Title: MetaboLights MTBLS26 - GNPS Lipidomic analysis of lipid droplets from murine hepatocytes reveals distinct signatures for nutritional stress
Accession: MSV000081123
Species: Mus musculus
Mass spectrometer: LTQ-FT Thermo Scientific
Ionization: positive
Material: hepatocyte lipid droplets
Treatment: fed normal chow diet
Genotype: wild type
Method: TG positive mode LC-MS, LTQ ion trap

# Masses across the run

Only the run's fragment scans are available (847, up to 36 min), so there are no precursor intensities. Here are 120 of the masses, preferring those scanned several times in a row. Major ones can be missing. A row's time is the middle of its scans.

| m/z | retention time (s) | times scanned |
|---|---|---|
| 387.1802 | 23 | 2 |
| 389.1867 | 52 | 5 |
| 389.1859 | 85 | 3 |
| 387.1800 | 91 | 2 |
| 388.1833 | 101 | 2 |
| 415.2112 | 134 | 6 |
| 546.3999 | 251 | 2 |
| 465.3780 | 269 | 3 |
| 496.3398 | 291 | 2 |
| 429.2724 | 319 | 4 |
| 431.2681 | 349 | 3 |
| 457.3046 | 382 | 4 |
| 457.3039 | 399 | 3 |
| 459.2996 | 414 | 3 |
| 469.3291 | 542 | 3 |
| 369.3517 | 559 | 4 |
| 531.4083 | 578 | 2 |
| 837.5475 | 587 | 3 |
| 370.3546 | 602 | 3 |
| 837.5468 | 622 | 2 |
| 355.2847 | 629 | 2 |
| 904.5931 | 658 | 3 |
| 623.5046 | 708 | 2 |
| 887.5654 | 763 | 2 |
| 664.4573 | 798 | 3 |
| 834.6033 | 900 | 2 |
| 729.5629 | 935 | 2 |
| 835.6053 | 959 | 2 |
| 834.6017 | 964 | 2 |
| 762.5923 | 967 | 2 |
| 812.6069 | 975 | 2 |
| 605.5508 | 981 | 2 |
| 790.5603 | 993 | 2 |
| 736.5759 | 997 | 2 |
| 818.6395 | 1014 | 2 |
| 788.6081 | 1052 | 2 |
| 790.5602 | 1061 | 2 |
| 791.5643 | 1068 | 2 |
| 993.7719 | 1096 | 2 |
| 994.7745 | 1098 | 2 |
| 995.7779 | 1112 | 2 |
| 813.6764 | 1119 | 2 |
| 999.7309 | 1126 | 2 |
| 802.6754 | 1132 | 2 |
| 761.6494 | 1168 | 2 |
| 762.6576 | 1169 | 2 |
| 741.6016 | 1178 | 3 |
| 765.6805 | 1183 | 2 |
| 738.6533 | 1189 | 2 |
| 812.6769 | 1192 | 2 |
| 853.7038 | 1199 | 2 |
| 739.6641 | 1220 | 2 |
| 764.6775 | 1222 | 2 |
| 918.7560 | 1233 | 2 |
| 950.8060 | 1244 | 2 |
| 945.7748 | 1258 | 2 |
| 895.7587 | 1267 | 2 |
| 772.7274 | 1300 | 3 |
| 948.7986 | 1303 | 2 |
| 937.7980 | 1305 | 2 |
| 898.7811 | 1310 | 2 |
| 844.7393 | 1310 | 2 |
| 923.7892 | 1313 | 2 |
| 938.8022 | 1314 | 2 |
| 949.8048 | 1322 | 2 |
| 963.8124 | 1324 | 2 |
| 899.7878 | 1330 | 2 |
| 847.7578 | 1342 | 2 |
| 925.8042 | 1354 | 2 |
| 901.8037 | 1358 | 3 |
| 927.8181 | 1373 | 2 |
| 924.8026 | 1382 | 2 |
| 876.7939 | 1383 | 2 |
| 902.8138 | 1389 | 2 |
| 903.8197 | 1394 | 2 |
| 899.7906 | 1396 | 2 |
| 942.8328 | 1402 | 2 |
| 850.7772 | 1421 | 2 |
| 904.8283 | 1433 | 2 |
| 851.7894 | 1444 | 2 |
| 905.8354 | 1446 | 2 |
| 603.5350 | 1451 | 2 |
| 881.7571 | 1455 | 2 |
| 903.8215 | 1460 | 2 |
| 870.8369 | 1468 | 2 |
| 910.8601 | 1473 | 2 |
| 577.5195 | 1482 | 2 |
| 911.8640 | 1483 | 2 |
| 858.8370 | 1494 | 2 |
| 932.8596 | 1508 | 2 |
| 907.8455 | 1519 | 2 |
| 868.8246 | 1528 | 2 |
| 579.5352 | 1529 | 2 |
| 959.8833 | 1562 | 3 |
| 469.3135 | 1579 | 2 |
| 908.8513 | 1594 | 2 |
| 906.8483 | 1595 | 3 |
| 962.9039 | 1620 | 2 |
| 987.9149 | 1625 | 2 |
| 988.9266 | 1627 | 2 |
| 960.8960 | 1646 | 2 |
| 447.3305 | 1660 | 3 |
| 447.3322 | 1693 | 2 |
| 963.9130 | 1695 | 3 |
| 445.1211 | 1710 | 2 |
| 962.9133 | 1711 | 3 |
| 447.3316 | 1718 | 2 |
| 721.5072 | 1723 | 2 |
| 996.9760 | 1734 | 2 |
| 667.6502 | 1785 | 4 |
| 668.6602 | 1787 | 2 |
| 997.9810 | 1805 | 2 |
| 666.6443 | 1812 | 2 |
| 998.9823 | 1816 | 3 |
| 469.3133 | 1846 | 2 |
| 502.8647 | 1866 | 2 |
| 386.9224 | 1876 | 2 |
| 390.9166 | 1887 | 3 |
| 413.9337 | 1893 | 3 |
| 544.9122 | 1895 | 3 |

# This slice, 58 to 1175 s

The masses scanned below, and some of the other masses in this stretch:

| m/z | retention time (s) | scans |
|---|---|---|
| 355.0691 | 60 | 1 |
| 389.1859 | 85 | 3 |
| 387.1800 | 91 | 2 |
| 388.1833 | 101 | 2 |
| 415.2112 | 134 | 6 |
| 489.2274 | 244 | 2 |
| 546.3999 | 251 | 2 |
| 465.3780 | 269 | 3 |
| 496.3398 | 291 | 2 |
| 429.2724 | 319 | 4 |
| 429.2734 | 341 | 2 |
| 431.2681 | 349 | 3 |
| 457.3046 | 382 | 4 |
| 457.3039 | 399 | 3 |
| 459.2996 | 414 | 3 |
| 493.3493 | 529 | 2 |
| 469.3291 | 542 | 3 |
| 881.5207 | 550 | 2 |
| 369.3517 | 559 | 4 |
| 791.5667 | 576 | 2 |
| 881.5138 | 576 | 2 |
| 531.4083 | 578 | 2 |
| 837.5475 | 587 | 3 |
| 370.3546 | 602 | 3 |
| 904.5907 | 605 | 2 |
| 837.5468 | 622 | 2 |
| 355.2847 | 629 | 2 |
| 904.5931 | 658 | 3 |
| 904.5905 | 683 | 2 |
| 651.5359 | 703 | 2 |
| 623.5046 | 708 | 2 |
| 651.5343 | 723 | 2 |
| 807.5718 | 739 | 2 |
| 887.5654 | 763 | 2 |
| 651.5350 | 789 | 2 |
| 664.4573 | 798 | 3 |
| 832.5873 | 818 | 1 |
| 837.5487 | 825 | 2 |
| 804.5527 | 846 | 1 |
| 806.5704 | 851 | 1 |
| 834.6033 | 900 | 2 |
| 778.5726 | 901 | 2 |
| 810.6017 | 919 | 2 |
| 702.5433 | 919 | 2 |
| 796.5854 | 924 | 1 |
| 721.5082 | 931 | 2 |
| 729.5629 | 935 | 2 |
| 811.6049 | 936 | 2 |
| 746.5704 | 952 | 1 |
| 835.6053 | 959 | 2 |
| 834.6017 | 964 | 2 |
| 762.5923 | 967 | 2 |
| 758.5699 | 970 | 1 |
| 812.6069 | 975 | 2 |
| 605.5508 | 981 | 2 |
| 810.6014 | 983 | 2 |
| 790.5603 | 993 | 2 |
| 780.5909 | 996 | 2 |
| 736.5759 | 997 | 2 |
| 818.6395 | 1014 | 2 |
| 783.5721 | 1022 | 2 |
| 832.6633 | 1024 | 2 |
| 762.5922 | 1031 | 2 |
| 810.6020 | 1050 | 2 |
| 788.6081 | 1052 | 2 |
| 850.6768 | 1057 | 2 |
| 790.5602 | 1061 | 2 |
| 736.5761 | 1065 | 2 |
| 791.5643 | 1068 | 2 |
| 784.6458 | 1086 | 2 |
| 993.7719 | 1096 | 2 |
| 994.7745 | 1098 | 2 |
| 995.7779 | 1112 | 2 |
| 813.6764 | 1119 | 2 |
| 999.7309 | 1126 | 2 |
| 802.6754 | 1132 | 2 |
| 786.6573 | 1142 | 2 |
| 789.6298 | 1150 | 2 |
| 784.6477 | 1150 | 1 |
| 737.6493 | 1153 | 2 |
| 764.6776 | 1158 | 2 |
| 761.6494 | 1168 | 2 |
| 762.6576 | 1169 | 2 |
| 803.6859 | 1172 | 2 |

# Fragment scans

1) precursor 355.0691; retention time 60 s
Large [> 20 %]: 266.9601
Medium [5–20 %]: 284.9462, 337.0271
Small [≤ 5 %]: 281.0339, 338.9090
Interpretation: Reads as inorganic or metal-containing ion.

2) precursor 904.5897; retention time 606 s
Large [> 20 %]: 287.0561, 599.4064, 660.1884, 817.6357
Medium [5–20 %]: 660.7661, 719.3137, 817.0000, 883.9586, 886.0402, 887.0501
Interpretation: Tentatively the lipid PI 38:4 (C47H83O13P, [M+NH4]+). Some main peaks are unassigned, so the spectrum may be mixed.

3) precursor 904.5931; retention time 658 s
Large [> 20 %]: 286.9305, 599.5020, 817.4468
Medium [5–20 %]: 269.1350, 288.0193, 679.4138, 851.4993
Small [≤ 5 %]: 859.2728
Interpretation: Best ion formula, uncertain: C47H87NO13P+. A better scan would help confirm this.
Assigned peaks:
- 269.1350 C21H17+
- 599.5020 C39H67O4+

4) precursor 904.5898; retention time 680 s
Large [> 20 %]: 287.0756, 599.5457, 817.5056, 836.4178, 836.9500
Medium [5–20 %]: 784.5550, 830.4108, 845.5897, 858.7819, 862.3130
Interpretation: Best ion formula, uncertain: C47H87NO13P+.
Assigned peaks:
- 287.0756 C12H15O8+
- 845.5897 C46H86O11P+ loss of CHNO2

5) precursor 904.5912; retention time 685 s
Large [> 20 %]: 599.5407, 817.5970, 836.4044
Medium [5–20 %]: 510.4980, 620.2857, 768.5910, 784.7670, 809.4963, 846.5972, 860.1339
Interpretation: Best ion formula, uncertain: C47H87NO13P+.

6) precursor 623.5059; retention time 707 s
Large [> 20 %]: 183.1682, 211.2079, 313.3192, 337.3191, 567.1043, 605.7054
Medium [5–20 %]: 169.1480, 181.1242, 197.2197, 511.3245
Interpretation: Best ion formula, uncertain: C41H67O4+. A better scan would help confirm this. Some main peaks are unassigned, so the spectrum may be mixed.

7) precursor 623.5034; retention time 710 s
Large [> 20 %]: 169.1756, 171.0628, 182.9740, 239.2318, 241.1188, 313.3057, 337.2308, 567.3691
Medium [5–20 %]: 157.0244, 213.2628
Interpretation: Best ion formula, uncertain: C41H67O4+. A better scan would help confirm this. Some main peaks are unassigned, so the spectrum may be mixed.

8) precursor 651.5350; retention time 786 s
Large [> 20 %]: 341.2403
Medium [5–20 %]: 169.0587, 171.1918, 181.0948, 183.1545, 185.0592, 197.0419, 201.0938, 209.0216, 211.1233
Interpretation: Best ion formula, uncertain: C43H71O4+. A better scan would help confirm this. Some main peaks are unassigned, so the spectrum may be mixed.

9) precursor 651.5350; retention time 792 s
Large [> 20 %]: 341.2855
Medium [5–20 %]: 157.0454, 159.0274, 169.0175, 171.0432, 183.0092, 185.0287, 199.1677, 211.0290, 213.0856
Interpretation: Best ion formula, uncertain: C43H71O4+.
Assigned peaks:
- 171.0432 C11H7O2+
- 199.1677 C12H23O2+
- 341.2855 C24H37O+

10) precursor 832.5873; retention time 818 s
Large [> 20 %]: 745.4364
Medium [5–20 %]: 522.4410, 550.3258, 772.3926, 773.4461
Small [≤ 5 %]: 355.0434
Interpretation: Best ion formula, uncertain: C46H84NNaO8P+. This ion alone may not settle the call. Some main peaks are unassigned, so the spectrum may be mixed.

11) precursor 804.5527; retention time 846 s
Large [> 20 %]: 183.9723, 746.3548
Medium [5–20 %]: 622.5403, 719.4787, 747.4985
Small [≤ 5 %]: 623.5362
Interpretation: Best ion formula, uncertain: C44H80NNaO8P+. This ion alone may not settle the call. Some main peaks are unassigned, so the spectrum may be mixed.

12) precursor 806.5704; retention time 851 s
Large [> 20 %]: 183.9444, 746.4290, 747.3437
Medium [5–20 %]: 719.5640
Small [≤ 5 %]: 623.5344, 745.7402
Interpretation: Best ion formula, uncertain: C46H81NO8P+. A better scan would help confirm this. Some main peaks are unassigned, so the spectrum may be mixed.

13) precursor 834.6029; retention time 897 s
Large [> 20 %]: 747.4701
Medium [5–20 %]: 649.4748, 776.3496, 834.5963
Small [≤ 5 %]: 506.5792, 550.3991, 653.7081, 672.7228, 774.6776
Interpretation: Best ion formula, uncertain: C46H86NNaO8P+. This ion alone may not settle the call. Some main peaks are unassigned, so the spectrum may be mixed.

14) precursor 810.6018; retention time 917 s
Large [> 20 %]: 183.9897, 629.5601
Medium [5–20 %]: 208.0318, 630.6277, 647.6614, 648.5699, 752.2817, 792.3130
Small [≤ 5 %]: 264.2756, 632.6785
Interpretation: Best ion formula, uncertain: C46H85NO8P+. Some main peaks are unassigned, so the spectrum may be mixed.

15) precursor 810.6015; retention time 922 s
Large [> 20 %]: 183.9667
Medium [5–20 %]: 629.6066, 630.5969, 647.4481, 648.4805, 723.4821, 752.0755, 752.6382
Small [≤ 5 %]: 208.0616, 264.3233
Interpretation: Best ion formula, uncertain: C46H85NO8P+. Some main peaks are unassigned, so the spectrum may be mixed.

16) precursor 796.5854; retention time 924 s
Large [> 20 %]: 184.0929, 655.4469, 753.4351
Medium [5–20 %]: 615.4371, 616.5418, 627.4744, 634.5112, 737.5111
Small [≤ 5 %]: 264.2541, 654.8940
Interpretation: Best ion formula, uncertain: C45H83NO8P+. A better scan would help confirm this. Some main peaks are unassigned, so the spectrum may be mixed.

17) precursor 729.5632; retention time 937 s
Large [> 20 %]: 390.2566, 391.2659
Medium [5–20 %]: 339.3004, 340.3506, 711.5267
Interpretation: Tentatively the lipid PE O-36:3 (C41H78NO7P, [M+H]+). The selected precursor is its M+1 isotope peak.

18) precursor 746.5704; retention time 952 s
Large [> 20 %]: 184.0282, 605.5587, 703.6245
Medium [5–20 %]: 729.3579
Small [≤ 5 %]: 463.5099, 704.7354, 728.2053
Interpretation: Best ion formula, uncertain: C41H81NO8P+.
Assigned peaks:
- 605.5587 C36H78O4P+ loss of C5H3NO4

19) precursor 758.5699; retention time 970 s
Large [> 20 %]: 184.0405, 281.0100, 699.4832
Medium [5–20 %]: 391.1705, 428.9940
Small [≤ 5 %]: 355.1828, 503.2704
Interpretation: Best ion formula, uncertain: C42H81NO8P+.
Assigned peaks:
- 184.0405 C11H6NO2+

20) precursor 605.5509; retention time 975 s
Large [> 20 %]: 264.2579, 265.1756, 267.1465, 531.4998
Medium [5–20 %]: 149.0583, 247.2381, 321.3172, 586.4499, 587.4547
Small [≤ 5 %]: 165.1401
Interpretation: Best ion formula, uncertain: C39H73O4+. Some main peaks are unassigned, so the spectrum may be mixed.

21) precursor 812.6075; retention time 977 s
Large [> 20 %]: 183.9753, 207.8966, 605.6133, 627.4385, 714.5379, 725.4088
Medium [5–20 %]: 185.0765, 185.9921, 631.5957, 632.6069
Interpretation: Tentatively the lipid PC 38:4 (C46H84NO8P, [M+H]+). The selected precursor is its M+2 isotope peak.

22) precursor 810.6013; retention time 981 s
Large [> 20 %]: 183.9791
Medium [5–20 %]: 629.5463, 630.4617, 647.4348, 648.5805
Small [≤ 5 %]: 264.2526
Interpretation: Likely the lipid PC 38:4 (C46H84NO8P, [M+H]+).

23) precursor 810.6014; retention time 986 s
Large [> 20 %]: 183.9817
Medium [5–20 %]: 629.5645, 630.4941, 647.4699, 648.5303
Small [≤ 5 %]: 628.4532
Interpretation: Best ion formula, uncertain: C46H85NO8P+. A better scan would help confirm this. Some main peaks are unassigned, so the spectrum may be mixed.

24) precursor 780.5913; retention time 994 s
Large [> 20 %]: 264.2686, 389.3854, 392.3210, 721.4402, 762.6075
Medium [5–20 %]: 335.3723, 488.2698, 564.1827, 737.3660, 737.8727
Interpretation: Best ion formula, uncertain: C45H83NO7P+.
Assigned peaks:
- 264.2686 C18H34N+

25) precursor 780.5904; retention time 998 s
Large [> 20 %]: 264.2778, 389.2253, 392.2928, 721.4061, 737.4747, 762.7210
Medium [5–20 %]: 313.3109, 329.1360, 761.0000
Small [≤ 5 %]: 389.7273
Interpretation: Best ion formula, uncertain: C45H83NO7P+. Some main peaks are unassigned, so the spectrum may be mixed.

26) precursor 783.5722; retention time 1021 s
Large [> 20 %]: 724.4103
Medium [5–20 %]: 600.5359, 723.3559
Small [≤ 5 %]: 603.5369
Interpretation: Best ion formula, uncertain: C44H81NO8P+. The selected precursor is its M+1 isotope peak.

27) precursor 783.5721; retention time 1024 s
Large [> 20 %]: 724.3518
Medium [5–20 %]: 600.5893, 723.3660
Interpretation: Best ion formula, uncertain: C44H81NO8P+. The selected precursor is its M+1 isotope peak.

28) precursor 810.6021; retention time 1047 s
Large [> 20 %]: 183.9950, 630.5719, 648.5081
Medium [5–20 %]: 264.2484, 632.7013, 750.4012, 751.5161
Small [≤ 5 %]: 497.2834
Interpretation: Tentatively the lipid PC 38:4 (C46H84NO8P, [M+H]+). A better scan would help confirm this.
Assigned peaks:
- 648.5081 C39H71NO4P+ loss of C7H14O4

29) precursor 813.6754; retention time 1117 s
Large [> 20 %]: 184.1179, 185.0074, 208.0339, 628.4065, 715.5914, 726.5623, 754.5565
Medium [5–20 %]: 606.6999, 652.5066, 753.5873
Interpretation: Best ion formula, uncertain: C51H90NO6+. The selected precursor is its M+1 isotope peak.

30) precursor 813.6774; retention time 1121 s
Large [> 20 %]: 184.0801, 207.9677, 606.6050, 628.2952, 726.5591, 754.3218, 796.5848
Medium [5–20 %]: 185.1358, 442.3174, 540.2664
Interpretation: Best ion formula, uncertain: C51H90NO6+. The selected precursor is its M+1 isotope peak.

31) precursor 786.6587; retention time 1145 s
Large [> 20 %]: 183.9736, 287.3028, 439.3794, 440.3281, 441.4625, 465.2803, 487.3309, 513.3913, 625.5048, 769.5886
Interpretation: Best ion formula, uncertain: C49H88NO6+. Some main peaks are unassigned, so the spectrum may be mixed.

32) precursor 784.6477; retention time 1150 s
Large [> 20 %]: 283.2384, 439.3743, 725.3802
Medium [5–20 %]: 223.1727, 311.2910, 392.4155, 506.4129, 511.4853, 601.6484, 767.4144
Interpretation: Best ion formula, uncertain: C49H86NO6+.
Assigned peaks:
- 439.3743 C27H51O4+
- 511.4853 C36H63O+

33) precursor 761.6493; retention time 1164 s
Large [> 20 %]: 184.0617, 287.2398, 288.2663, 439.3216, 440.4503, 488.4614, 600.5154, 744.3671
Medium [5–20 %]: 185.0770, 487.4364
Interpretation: Tentatively the lipid SM 38:0;O2 (C43H89N2O6P, [M+H]+). A better scan would help confirm this.
Assigned peaks:
- 287.2398 C20H31O+
- 439.3216 C22H48O6P+

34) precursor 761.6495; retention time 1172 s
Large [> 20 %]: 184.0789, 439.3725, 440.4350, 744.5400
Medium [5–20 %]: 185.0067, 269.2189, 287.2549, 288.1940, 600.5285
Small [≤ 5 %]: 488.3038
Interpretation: Best ion formula, uncertain: C43H90N2O6P+. Some main peaks are unassigned, so the spectrum may be mixed.

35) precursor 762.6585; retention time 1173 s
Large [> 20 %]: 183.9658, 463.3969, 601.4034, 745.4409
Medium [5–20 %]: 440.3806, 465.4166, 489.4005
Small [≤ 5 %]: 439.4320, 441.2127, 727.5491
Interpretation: Best ion formula, uncertain: C47H88NO6+. A better scan would help confirm this. Some main peaks are unassigned, so the spectrum may be mixed.

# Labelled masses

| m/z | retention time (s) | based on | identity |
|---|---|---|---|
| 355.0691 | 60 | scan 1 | probably an inorganic or metal-containing ion |
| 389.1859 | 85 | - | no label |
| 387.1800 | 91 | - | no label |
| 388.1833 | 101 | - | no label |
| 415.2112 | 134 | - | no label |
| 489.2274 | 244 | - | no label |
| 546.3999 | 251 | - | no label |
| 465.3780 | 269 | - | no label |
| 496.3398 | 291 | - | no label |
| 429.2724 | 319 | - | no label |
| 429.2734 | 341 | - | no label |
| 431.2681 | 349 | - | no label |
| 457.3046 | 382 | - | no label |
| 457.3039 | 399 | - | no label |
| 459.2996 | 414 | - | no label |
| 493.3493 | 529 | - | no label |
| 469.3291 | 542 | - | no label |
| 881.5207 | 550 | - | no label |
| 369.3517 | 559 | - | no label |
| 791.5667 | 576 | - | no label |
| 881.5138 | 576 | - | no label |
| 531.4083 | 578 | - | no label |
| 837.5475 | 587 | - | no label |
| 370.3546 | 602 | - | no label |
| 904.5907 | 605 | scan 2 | tentatively PI 38:4, C47H83O13P [M+NH4]+ (the spectrum may be mixed) |
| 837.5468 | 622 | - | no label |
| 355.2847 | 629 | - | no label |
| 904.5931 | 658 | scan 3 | tentatively C47H87NO13P+ |
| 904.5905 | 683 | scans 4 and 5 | tentatively C47H87NO13P+ |
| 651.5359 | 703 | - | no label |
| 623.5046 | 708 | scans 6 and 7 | tentatively C41H67O4+ (the spectrum may be mixed) |
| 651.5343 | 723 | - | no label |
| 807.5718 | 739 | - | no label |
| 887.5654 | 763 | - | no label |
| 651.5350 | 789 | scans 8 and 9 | tentatively C43H71O4+ (the spectrum may be mixed) |
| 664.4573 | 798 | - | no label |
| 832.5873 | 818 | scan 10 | tentatively C46H84NNaO8P+ (the spectrum may be mixed) |
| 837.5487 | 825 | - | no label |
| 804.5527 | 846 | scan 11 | tentatively C44H80NNaO8P+ (the spectrum may be mixed) |
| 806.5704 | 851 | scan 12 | tentatively C46H81NO8P+ (the spectrum may be mixed) |
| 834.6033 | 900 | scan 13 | tentatively C46H86NNaO8P+ (the spectrum may be mixed) |
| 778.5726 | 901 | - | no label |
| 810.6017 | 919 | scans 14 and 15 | tentatively C46H85NO8P+ (the spectrum may be mixed) |
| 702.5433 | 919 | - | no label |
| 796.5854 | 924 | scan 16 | tentatively C45H83NO8P+ (the spectrum may be mixed) |
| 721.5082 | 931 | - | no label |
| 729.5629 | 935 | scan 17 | perhaps an isotope peak of C41H79NO7P+ |
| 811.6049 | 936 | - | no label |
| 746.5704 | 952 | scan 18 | tentatively C41H81NO8P+ |
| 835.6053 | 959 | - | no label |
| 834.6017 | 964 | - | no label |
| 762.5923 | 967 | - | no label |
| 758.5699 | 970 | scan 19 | tentatively C42H81NO8P+ |
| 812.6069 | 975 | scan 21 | perhaps an isotope peak of C46H85NO8P+ |
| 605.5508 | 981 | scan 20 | tentatively C39H73O4+ (the spectrum may be mixed) |
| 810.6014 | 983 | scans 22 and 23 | likely PC 38:4, C46H84NO8P [M+H]+ |
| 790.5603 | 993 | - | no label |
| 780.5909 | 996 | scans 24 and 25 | tentatively C45H83NO7P+ |
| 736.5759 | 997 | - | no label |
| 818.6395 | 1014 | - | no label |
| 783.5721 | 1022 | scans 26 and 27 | perhaps an isotope peak of C44H81NO8P+ |
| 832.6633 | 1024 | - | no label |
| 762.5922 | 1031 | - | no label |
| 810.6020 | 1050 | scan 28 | tentatively PC 38:4, C46H84NO8P [M+H]+ |
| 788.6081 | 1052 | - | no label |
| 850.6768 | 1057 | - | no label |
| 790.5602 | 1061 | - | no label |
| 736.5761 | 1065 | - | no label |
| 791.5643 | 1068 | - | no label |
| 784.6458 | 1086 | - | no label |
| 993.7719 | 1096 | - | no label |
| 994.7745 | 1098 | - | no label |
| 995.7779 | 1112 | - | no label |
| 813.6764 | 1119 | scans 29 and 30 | perhaps an isotope peak of C51H90NO6+ |
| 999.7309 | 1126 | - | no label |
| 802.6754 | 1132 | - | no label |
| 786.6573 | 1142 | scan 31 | tentatively C49H88NO6+ (the spectrum may be mixed) |
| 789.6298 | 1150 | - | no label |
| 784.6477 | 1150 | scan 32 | tentatively C49H86NO6+ |
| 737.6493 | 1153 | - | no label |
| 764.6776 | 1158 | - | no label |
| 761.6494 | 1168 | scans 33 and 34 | tentatively SM 38:0;O2, C43H89N2O6P [M+H]+ |
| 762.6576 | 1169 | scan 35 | tentatively C47H88NO6+ (the spectrum may be mixed) |
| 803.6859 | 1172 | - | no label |